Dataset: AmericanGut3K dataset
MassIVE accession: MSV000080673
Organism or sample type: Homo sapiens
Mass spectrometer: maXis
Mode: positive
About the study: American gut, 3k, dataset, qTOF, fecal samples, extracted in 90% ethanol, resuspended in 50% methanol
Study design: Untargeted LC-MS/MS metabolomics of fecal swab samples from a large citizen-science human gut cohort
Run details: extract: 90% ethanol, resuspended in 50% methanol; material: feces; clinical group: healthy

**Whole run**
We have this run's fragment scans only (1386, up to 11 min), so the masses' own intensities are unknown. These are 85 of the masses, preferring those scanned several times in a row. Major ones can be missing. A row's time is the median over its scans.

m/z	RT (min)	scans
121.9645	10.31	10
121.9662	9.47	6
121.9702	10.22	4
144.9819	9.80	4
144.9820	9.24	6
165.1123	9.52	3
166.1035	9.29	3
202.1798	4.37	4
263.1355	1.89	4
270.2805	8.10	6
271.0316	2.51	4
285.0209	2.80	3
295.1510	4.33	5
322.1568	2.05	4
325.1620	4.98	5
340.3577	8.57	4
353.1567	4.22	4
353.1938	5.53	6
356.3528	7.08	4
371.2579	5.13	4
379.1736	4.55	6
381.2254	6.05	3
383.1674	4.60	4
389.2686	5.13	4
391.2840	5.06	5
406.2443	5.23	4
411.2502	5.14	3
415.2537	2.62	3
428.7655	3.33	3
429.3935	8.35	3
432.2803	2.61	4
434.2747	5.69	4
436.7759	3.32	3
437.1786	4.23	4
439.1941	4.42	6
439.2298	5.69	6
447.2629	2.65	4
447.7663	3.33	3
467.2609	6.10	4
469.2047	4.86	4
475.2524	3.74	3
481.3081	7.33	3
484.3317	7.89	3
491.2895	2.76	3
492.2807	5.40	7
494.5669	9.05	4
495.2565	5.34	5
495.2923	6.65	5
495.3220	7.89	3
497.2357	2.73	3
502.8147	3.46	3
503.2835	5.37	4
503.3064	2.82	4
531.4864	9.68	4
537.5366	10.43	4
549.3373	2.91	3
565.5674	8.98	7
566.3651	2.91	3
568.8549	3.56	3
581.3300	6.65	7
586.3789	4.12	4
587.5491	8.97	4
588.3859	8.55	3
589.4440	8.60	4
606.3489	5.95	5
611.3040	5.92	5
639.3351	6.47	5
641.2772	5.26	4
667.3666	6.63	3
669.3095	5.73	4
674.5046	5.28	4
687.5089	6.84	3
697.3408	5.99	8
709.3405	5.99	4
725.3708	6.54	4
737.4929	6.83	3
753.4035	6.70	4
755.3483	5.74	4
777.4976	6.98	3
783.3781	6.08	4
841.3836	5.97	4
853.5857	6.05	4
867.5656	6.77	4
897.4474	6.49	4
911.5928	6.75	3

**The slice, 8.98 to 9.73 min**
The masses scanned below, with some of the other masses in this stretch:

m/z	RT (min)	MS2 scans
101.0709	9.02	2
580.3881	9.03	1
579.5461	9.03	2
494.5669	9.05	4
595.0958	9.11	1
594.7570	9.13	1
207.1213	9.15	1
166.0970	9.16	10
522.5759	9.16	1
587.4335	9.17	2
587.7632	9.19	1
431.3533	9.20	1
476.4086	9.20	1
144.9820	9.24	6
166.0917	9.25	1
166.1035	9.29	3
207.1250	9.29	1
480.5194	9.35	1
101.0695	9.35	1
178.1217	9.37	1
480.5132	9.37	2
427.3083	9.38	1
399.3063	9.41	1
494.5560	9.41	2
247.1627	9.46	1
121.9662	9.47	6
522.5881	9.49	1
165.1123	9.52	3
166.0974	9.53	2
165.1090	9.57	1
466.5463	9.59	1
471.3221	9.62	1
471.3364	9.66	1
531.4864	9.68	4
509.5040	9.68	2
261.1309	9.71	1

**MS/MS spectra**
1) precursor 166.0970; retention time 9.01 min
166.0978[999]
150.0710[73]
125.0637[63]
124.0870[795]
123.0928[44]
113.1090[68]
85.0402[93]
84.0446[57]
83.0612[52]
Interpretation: C8H12N3O+; most likely C8H11N3O as [M+H]+. No structure assigned. A better scan would help confirm this.
Possible structures for C8H11N3O [M+H]+ (probability): CC(=O)Nc1cnc(C)nc1C (in silico): 6%; N-(2,5-dimethylpyrimidin-4-yl)acetamide, CC(=O)Nc1nc(C)ncc1C (in silico): 5%; N-(4,6-dimethylpyrimidin-2-yl)acetamide, CC(=O)Nc1nc(C)cc(C)n1: 5%; 1-(4,6-dimethyl-1,3,5-triazin-2-yl)propan-2-one, CC(=O)Cc1nc(C)nc(C)n1: 5%; something else: 79%
Peak formulas, by exact mass: 83.0612 C4H7N2+ loss of C4H5NO; 84.0446 C4H6NO+ loss of C4H6N2; 85.0402 C3H5N2O+ loss of C5H7N; 124.0870 C6H10N3+ loss of C2H2O; 166.0978 precursor

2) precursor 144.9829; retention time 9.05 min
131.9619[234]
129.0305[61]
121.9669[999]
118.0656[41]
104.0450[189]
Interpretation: Ion formula probably C5H2N2NaS+. A better scan would help confirm this. Some main peaks are unassigned, so the spectrum may be mixed.

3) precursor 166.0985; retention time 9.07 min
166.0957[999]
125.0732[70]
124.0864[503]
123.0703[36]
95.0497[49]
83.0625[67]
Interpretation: C8H12N3O+; most likely C8H11N3O as [M+H]+. No structure assigned. A better scan would help confirm this.
Peak formulas, by exact mass: 95.0497 C6H7O+ loss of C2H5N3; 124.0864 C6H10N3+ loss of C2H2O; 166.0957 precursor

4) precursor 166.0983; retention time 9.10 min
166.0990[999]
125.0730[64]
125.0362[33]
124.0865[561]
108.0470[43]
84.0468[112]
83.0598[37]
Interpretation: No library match. Formula: undetermined. Mass differences fit C2H2O to 124.0865. Low-mass fragments fit 83.0598 C4H7N2+.

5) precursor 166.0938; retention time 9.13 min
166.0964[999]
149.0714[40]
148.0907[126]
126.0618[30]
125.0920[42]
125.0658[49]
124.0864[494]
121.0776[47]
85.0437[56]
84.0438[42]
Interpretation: Ion formula probably C10H13O2+. The selected precursor is its M+1 isotope peak.

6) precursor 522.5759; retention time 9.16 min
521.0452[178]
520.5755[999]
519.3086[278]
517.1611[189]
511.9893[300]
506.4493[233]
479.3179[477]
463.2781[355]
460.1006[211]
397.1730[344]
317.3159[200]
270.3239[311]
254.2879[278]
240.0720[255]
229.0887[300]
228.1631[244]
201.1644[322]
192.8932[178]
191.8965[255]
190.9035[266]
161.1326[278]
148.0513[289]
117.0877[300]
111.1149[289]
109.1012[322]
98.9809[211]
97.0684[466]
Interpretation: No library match. Formula: undetermined. Low-mass fragments fit 161.1326 C12H17+, 109.1012 C8H13+.

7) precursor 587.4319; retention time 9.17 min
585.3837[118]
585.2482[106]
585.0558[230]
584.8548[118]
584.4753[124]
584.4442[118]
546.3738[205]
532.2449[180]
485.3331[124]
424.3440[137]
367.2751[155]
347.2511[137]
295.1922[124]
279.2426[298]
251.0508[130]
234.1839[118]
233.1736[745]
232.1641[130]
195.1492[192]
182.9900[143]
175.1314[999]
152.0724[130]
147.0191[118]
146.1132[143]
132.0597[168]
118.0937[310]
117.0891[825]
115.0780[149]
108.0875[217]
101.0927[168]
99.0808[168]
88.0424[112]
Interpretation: Ion formula probably C36H59O6+. A better scan would help confirm this.

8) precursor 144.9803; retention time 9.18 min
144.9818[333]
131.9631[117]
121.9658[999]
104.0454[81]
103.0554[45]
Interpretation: Likely inorganic or metal-containing ion.

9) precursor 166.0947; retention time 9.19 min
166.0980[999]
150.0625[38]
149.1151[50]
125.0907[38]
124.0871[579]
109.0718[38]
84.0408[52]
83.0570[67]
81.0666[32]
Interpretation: Ion formula probably C10H13O2+. The selected precursor is its M+1 isotope peak.

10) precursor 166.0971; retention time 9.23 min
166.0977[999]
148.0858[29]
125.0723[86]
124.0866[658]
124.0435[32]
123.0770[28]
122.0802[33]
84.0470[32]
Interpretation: C8H12N3O+; most likely C8H11N3O as [M+H]+. No structure assigned. A better scan would help confirm this.
Possible structures for C8H11N3O [M+H]+ (probability): CC(=O)Nc1cnc(C)nc1C (in silico): 6%; N-(2,5-dimethylpyrimidin-4-yl)acetamide, CC(=O)Nc1nc(C)ncc1C (in silico): 5%; N-(4,6-dimethylpyrimidin-2-yl)acetamide, CC(=O)Nc1nc(C)cc(C)n1: 5%; 1-(4,6-dimethyl-1,3,5-triazin-2-yl)propan-2-one, CC(=O)Cc1nc(C)nc(C)n1: 5%; something else: 79%
Peak formulas, by exact mass: 124.0866 C6H10N3+ loss of C2H2O; 148.0858 C8H10N3+ loss of H2O; 166.0977 precursor

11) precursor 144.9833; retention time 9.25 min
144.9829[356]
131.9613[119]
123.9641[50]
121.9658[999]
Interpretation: Likely inorganic or metal-containing ion.

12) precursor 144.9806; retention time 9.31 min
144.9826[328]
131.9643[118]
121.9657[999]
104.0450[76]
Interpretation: Likely inorganic or metal-containing ion.

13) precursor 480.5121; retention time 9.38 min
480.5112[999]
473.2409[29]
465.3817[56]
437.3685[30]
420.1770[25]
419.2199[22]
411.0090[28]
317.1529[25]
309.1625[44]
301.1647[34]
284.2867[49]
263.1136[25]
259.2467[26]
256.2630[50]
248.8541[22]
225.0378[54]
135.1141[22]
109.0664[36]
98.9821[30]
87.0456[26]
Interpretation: Ion formula probably C32H66NO+. A better scan would help confirm this.

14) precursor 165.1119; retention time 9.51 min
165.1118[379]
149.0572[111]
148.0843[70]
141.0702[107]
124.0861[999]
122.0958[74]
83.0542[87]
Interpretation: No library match. Formula: undetermined. Low-mass fragments fit 124.0861 C6H10N3+, 122.0958 C8H12N+.

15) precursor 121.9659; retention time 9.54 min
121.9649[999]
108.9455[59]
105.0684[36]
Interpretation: Likely inorganic or metal-containing ion. A better scan would help confirm this.

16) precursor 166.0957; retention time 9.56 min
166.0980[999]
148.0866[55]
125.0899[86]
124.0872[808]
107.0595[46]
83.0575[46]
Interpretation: C8H12N3O+; most likely C8H11N3O as [M+H]+. No structure assigned.
Possible structures for C8H11N3O [M+H]+ (probability): CC(=O)Nc1ccc(C)c(N)n1 (in silico): 8%; CC(=O)Nc1cc(C)cc(N)n1 (in silico): 4%; CC(=O)Nc1nc(N)ccc1C (in silico): 3%; something else: 85%
Peak formulas, by exact mass: 107.0595 C6H7N2+ loss of C2H5NO; 124.0872 C6H10N3+ loss of C2H2O; 148.0866 C8H10N3+ loss of H2O; 166.0980 precursor

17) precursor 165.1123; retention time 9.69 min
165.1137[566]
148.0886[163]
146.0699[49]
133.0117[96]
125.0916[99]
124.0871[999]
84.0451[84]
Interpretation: Ion formula probably C8H13N4+. A better scan would help confirm this.
Peak formulas, by exact mass: 124.0871 C6H10N3+ loss of C2H3N; 165.1137 precursor

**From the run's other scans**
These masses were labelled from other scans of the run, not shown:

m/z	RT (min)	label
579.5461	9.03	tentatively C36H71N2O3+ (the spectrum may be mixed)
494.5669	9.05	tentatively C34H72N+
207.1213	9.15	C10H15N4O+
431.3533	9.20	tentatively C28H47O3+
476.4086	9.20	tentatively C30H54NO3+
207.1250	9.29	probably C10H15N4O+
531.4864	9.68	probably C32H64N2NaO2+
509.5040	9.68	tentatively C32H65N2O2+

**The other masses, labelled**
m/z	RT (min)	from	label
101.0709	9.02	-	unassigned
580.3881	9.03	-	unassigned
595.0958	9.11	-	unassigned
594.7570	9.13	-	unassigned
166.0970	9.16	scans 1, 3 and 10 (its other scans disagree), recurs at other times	probably C8H11N3O [M+H]+ (perhaps background, or a peak's tail)
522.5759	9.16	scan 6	unassigned
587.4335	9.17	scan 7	tentatively C36H59O6+
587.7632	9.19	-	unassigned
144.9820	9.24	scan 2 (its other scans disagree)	tentatively C5H2N2NaS+ (the spectrum may be mixed)
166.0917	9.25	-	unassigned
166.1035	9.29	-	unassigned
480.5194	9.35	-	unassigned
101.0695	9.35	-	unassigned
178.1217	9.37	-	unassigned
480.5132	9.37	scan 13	tentatively C32H66NO+
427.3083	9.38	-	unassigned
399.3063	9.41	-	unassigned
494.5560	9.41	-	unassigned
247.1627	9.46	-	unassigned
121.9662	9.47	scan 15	probably an inorganic or metal-containing ion
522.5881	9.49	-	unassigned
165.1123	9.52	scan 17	tentatively C8H13N4+
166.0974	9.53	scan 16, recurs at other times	probably C8H11N3O [M+H]+ (perhaps background, or a peak's tail)
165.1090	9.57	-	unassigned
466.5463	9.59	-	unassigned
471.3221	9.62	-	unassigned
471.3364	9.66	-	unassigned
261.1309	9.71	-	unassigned